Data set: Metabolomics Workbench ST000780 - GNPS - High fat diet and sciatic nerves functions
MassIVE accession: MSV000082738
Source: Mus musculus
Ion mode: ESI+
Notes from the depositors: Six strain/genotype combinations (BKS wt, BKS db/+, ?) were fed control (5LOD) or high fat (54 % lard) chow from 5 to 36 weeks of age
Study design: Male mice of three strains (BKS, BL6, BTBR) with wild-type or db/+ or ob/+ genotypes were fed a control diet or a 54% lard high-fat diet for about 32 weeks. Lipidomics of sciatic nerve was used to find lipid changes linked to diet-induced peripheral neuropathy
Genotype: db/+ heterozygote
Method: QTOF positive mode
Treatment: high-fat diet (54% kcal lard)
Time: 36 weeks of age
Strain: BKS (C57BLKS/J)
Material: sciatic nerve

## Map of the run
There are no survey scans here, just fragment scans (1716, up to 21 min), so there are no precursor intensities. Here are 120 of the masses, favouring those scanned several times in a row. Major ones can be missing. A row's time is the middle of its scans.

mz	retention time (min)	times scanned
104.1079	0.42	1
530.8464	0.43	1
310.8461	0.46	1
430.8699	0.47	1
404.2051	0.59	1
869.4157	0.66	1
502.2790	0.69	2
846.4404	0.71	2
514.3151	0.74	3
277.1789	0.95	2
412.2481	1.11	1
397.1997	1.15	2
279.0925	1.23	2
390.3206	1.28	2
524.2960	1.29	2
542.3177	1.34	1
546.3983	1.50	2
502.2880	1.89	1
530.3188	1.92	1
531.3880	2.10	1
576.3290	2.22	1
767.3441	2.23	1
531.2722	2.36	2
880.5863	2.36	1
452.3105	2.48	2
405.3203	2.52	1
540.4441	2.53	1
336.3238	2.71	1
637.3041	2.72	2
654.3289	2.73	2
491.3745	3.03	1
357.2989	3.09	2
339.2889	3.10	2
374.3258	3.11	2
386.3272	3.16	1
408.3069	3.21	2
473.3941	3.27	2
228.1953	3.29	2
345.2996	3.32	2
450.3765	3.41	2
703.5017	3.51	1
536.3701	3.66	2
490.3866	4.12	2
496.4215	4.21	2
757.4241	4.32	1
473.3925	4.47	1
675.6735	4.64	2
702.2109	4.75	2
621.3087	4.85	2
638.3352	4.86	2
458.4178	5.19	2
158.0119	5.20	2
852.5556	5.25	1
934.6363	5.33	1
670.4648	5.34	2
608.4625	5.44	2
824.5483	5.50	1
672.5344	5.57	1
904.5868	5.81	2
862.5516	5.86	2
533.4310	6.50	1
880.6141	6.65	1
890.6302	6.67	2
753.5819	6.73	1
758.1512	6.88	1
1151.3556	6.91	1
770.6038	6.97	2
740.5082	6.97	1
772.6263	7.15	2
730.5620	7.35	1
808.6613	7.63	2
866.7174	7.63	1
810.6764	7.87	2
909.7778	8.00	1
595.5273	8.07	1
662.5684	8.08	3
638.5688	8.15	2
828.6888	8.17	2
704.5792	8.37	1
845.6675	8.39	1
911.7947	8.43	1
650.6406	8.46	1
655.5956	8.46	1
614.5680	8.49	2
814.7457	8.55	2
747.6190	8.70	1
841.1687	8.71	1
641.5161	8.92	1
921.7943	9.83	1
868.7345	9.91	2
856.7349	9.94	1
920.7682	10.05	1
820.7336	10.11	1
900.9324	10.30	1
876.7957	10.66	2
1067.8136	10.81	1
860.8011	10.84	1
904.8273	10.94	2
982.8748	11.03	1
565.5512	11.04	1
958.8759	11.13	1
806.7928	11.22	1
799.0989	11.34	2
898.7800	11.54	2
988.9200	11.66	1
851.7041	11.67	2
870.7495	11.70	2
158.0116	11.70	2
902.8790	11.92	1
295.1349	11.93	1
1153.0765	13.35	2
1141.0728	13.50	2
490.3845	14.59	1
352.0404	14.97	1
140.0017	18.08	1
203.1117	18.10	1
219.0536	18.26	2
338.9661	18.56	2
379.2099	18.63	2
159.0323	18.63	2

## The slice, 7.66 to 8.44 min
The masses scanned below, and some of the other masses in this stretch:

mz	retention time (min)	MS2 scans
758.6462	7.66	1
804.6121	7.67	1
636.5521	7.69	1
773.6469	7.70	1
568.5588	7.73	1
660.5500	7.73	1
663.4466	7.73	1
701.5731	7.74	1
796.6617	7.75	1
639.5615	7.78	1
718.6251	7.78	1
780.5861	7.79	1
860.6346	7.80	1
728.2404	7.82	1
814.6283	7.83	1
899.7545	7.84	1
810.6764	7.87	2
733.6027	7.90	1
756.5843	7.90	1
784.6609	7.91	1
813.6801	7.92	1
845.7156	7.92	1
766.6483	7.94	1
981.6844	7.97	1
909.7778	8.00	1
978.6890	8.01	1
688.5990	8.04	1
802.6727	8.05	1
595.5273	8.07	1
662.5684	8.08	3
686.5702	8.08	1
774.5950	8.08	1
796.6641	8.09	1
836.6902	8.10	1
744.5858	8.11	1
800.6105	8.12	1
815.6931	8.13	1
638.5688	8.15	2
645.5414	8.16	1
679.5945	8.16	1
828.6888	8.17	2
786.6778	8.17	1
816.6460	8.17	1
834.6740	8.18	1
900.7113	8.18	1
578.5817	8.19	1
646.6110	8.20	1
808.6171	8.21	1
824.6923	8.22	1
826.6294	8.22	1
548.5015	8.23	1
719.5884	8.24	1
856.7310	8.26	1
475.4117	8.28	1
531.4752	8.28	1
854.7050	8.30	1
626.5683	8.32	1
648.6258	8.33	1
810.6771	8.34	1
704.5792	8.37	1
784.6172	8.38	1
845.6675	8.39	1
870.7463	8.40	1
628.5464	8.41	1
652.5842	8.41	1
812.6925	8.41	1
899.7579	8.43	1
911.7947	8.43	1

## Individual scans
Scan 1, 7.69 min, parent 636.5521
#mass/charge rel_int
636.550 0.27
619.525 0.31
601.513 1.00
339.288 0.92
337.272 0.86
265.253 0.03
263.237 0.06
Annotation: Composition C39H74NO5+; not identified further. Estimated probability 1.00. Class: Glycerolipids.
Assigned peaks: 263.237 C18H31O+ | 337.272 C21H37O3+ | 339.288 C21H39O3+ | 636.550 C39H74NO5+ (precursor)

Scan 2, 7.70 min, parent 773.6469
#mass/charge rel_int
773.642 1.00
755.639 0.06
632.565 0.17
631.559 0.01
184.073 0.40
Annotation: [M+H]+ of SM 39:1;O2, C44H89N2O6P (rule-based lipid annotation).
Assigned peaks: 184.073 C5H15NO4P+ | 755.639 C44H88N2O5P+ loss of H2O

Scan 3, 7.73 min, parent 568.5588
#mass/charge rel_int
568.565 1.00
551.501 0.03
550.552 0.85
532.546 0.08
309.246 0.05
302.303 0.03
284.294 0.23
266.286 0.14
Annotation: Likely the lipid Cer 36:0;O2 (C36H73NO3, [M+H]+).

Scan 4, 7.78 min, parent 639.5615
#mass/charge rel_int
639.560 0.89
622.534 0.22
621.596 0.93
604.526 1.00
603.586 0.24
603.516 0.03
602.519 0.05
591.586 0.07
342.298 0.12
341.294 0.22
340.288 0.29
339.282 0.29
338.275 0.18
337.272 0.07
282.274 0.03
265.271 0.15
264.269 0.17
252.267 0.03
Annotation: Neutral losses: H2O + NH3 to 604.526, HCl to 603.586. No formula scored well. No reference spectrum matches.

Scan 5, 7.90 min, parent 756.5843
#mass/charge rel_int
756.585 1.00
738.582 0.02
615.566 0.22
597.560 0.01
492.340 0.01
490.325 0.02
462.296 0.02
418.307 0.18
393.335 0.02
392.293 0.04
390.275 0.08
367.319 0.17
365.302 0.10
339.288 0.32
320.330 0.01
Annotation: Likely formula C43H82NO7P ([M+H]+, ion C43H83NO7P+). Estimated probability 0.99. Class: Glycerophospholipids.
Assigned peaks: 339.288 C21H39O3+ | 367.319 C23H43O3+ | 390.275 C20H41NO4P+ | 393.335 C25H45O3+ | 418.307 C22H45NO4P+ | 462.296 C23H45NO6P+ | 738.582 C43H81NO6P+ loss of H2O | 756.585 C43H83NO7P+ (precursor)

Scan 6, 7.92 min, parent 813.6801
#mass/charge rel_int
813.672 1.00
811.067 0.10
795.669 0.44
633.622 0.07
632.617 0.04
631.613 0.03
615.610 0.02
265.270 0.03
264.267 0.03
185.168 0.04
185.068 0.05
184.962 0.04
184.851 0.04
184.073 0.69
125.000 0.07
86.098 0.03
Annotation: Fragments are those of a sphingomyelin. Mass fits SM 42:2;O2, C47H93N2O6P, as [M+H]+.
Assigned peaks: 125.000 C2H6O4P+ | 184.073 C5H15NO4P+ | 185.068 C4H14N2O4P+ | 264.267 C18H34N+ | 632.617 C45H78N+

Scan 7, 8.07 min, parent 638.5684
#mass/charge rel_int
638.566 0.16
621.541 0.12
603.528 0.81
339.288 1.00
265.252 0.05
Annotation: Likely formula C39H72O5 ([M+NH4]+, ion C39H76NO5+). Estimated probability 1.00.
Assigned peaks: 265.252 C18H33O+ | 339.288 C21H39O3+ | 638.566 C39H76NO5+ (precursor)

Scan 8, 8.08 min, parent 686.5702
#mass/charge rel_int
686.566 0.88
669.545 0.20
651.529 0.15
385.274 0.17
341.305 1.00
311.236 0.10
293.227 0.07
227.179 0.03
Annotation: Lipid: DG 18:0_22:6 (C43H72O5, [M+NH4]+).
Assigned peaks: 293.227 C22H29+ | 311.236 C22H31O+ | 341.305 C21H41O3+ | 385.274 C25H37O3+ | 669.545 C43H73O5+ loss of NH3 | 686.566 C43H76NO5+ (precursor)

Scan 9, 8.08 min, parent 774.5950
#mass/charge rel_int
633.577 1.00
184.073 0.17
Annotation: Composition C43H85NO8P+; not identified further. Estimated probability 0.96. Class: Glycerophospholipids.
Assigned peaks: 184.073 C5H15NO4P+

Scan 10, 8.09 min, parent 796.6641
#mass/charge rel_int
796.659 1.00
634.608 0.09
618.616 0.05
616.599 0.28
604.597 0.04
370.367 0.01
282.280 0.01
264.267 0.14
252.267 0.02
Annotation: Lipid: HexCer 18:1;O2/23:1 (C47H89NO8, [M+H]+).
Assigned peaks: 252.267 C17H34N+ | 264.267 C18H34N+ | 370.367 C23H48NO2+ | 604.597 C44H76+• | 616.599 C45H76+• | 618.616 C41H80NO2+ | 634.608 C45H78O+• | 796.659 C47H90NO8+ (precursor)

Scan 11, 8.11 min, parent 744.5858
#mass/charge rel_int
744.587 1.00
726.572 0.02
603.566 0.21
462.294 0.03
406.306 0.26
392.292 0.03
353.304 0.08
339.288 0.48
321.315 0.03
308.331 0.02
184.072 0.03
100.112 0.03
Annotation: Composition C42H83NO7P+; not identified further. Estimated probability 0.99.
Assigned peaks: 100.112 C6H14N+ | 184.072 C5H15NO4P+ | 321.315 C22H41O+ | 339.288 C21H39O3+ | 353.304 C22H41O3+ | 392.292 C20H43NO4P+ | 406.306 C21H45NO4P+ | 744.587 C42H83NO7P+ (precursor)

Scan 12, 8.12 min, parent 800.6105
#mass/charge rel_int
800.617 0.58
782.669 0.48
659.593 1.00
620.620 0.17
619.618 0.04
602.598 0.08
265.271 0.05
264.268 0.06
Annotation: [M+H]+ of PE 40:2, C45H86NO8P (rule-based lipid annotation).
Assigned peaks: 264.268 C18H34N+ | 800.617 C45H87NO8P+ (precursor)

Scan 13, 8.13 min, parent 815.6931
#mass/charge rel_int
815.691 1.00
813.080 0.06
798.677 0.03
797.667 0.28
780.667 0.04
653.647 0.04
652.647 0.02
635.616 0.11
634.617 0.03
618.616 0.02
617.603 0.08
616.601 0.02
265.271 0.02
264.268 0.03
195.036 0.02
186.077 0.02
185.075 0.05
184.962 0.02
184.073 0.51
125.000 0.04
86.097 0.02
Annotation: Level 3: SM 42:1;O2 | C47H95N2O6P | [M+H]+. Only the total of carbons and double bonds is known.
Assigned peaks: 125.000 C2H6O4P+ | 184.073 C5H15NO4P+ | 264.268 C18H34N+ | 635.616 C45H79O+ | 780.667 C47H91NO5P+ loss of H2O + NH3 | 798.677 C47H93NO6P+ loss of NH3

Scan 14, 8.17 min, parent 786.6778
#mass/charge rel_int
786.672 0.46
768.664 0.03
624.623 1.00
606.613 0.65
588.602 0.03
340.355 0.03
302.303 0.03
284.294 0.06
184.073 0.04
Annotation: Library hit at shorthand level: HexCer 40:0;O2 | C46H91NO8 | [M+H]+. Class: hexosylceramide.
Assigned peaks: 284.294 C18H38NO+ | 340.355 C22H46NO+ | 606.613 C44H78+• | 624.623 C44H80O+•

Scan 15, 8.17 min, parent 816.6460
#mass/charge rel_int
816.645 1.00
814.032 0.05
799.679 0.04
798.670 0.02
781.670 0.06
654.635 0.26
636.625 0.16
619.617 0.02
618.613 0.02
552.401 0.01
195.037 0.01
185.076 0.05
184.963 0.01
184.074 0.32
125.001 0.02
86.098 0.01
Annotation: [M+H]+ of PC 38:1, C46H90NO8P (rule-based lipid annotation).
Assigned peaks: 125.001 C2H6O4P+ | 184.074 C5H15NO4P+ | 619.617 C45H79+ | 816.645 C46H91NO8P+ (precursor)

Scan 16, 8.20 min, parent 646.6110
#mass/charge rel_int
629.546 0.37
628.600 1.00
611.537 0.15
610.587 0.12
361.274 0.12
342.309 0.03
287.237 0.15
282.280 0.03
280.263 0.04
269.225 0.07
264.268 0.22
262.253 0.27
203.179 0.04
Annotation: Likely formula C42H79NO3 ([M+H]+, ion C42H80NO3+). Estimated probability 0.95. Class: Sphingolipids.
Assigned peaks: 203.179 C15H23+ | 262.253 C18H32N+ | 264.268 C18H34N+ | 269.225 C20H29+ | 280.263 C18H34NO+ | 287.237 C20H31O+ | 628.600 C42H78NO2+ loss of H2O

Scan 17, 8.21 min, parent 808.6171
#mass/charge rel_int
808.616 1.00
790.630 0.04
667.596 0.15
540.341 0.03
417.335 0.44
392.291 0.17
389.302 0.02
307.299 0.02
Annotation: C47H86NO7P, [M+H]+: PE O-42:5 or an isomer (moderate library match).
Assigned peaks: 307.299 C21H39O+ | 392.291 C20H43NO4P+ | 417.335 C27H45O3+ | 808.616 C47H87NO7P+ (precursor)

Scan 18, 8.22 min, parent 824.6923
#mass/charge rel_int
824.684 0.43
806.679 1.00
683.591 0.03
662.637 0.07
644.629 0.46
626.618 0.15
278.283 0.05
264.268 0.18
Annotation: Composition C49H94NO8+; not identified further.

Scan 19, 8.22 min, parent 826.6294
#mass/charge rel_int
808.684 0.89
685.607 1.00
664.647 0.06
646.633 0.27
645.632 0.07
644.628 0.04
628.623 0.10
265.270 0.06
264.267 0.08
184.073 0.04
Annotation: Likely formula C47H88NO8P ([M+H]+, ion C47H89NO8P+). Estimated probability 0.91. Class: Glycerophospholipids.
Assigned peaks: 264.267 C18H34N+ | 628.623 C39H82NO4+ | 646.633 C46H80N+

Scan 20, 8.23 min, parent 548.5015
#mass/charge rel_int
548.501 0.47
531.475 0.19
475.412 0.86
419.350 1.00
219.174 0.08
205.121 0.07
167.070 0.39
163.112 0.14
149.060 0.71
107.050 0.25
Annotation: Composition C35H66NO3+; not identified further. Estimated probability 1.00. Class: Fatty Acyls.
Assigned peaks: 107.050 C7H7O+ | 149.060 C9H9O2+ | 163.112 C11H15O+ | 167.070 C9H11O3+ | 205.121 C13H17O2+ | 219.174 C15H23O+ | 419.350 C27H47O3+ | 475.412 C31H55O3+ loss of C4H11N | 531.475 C35H63O3+ loss of NH3 | 548.501 C35H66NO3+ (precursor)

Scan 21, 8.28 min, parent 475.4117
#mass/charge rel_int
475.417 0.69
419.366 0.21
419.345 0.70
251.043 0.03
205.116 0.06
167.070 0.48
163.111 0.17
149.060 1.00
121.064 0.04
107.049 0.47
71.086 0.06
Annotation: Tentatively octadecyl 3-(3-tert-butyl-4-hydroxyphenyl)propanoate, CCCCCCCCCCCCCCCCCCOC(=O)CCc1ccc(O)c(C(C)(C)C)c1 or a related isomer (C31H54O3, [M+H]+). Estimated probability 0.58. Class: Fatty Acyls.
Assigned peaks: 71.086 C5H11+ | 107.049 C7H7O+ | 149.060 C9H9O2+ | 167.070 C9H11O3+ | 475.417 C31H55O3+ (precursor)

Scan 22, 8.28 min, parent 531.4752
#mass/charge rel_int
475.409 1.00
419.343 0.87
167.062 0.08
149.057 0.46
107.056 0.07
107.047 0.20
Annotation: Ion formula probably C35H63O3+. This scan alone may not settle the call. Much of the strong signal is not assigned to this ion.

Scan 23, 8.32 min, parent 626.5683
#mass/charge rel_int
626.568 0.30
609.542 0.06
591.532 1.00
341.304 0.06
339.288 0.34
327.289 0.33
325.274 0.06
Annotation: Level 3: DG 17:0_18:1 | C38H72O5 | [M+NH4]+.
Assigned peaks: 325.274 C20H37O3+ | 327.289 C20H39O3+ | 339.288 C21H39O3+ | 341.304 C21H41O3+ | 591.532 C38H71O4+ loss of H2O + NH3 | 609.542 C38H73O5+ loss of NH3 | 626.568 C38H76NO5+ (precursor)

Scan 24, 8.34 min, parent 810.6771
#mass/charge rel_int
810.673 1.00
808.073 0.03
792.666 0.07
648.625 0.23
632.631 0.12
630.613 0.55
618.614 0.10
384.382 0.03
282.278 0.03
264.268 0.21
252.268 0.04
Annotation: HexCer 18:1;O2/24:1, C48H91NO8, [M+H]+; hexosylceramide by its class-specific fragments.
Assigned peaks: 252.268 C17H34N+ | 264.268 C18H34N+ | 282.278 C18H36NO+ | 384.382 C24H50NO2+ | 618.614 C45H78+• | 630.613 C46H78+• | 632.631 C42H82NO2+ | 648.625 C42H82NO3+ | 810.673 C48H92NO8+ (precursor)

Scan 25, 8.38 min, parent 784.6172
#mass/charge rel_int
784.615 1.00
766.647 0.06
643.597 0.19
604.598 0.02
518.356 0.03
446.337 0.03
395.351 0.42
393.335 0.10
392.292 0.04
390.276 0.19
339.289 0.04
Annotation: C45H86NO7P, [M+H]+: PE O-40:3 or an isomer (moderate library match).
Assigned peaks: 339.289 C21H39O3+ | 390.276 C20H41NO4P+ | 393.335 C25H45O3+ | 395.351 C25H47O3+ | 446.337 C24H49NO4P+ | 784.615 C45H87NO7P+ (precursor)

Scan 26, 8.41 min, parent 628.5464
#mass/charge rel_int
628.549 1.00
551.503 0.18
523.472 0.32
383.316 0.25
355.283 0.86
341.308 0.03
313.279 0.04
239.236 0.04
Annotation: Level 3: TG 34:0 | C37H70O6 | [M+NH4]+.
Assigned peaks: 239.236 C16H31O+ | 355.283 C21H39O4+ | 383.316 C23H43O4+ | 523.472 C33H63O4+ | 551.503 C35H67O4+ loss of C2H7NO2 | 628.549 C37H74NO6+ (precursor)

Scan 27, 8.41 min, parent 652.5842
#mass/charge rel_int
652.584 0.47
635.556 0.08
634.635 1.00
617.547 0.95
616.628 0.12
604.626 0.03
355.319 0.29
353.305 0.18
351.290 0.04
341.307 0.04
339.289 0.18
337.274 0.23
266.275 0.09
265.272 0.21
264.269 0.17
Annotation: Level 3: DG 37:2 | C40H74O5 | [M+NH4]+. Sum composition; the individual chains are not resolved.
Assigned peaks: 264.269 C18H34N+ | 337.274 C21H37O3+ | 339.289 C21H39O3+ | 351.290 C22H39O3+ | 353.305 C22H41O3+ | 355.319 C22H43O3+ | 617.547 C40H73O4+ loss of H2O + NH3 | 652.584 C40H78NO5+ (precursor)

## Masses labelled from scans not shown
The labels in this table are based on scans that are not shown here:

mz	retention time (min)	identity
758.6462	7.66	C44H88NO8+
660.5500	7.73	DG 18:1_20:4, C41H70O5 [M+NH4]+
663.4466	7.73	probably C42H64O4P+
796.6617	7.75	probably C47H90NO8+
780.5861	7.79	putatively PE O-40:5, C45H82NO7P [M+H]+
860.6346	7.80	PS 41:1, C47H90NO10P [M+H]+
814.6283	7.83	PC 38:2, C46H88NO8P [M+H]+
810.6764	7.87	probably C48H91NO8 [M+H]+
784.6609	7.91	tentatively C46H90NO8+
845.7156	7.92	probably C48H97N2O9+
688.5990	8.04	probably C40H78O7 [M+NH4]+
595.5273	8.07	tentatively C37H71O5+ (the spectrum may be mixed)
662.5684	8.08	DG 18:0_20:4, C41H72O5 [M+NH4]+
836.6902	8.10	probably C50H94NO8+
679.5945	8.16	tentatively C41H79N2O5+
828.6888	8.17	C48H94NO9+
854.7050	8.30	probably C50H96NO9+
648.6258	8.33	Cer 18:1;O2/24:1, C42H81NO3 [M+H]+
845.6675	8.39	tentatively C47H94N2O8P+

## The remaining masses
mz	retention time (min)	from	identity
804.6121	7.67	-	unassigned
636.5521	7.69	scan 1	C39H74NO5+
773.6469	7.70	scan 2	SM 39:1;O2, C44H89N2O6P [M+H]+
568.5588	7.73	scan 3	likely Cer 36:0;O2, C36H73NO3 [M+H]+
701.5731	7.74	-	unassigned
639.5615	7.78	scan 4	unassigned
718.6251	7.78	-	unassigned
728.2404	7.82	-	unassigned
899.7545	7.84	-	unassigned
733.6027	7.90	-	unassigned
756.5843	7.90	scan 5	probably C43H82NO7P [M+H]+
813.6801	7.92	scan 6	SM 42:2;O2, C47H93N2O6P [M+H]+
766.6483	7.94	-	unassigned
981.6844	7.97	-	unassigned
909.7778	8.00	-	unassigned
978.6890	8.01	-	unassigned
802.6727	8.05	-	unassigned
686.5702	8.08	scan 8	DG 18:0_22:6, C43H72O5 [M+NH4]+
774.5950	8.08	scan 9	C43H85NO8P+
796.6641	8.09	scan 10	HexCer 18:1;O2/23:1, C47H89NO8 [M+H]+
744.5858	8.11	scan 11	C42H83NO7P+
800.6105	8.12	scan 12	PE 40:2, C45H86NO8P [M+H]+
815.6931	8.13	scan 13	SM 42:1;O2, C47H95N2O6P [M+H]+
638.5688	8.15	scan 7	probably C39H72O5 [M+NH4]+
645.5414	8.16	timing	probably [M+H]+ of the molecule that gives 662.5684 (DG 18:0_20:4)
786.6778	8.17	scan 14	putatively HexCer 40:0;O2, C46H91NO8 [M+H]+
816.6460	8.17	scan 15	PC 38:1, C46H90NO8P [M+H]+
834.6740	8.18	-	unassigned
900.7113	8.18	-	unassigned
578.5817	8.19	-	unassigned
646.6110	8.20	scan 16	probably C42H79NO3 [M+H]+
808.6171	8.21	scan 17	tentatively PE O-42:5 or an isomer, C47H86NO7P [M+H]+
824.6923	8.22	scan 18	probably C49H94NO8+
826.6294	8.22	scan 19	probably C47H88NO8P [M+H]+
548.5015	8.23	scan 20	C35H66NO3+
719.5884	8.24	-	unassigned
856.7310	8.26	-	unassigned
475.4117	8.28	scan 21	tentatively octadecyl 3-(3-tert-butyl-4-hydroxyphenyl)propanoate or an isomer, C31H54O3 [M+H]+, usually a lab contaminant
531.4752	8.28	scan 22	tentatively C35H63O3+ (the spectrum may be mixed)
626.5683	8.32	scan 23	DG 17:0_18:1, C38H72O5 [M+NH4]+
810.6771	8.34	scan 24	HexCer 18:1;O2/24:1, C48H91NO8 [M+H]+
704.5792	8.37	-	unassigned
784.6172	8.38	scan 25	tentatively PE O-40:3 or an isomer, C45H86NO7P [M+H]+
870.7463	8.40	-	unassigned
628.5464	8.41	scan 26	TG 34:0, C37H70O6 [M+NH4]+
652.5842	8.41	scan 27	DG 37:2, C40H74O5 [M+NH4]+
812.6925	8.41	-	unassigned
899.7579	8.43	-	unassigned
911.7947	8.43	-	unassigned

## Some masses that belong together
- At 8.08 min, 2 masses probably come from one molecule, DG 18:0_20:4 (C41H72O5): 662.5684 [M+NH4]+ and 645.5414 [M+H]+.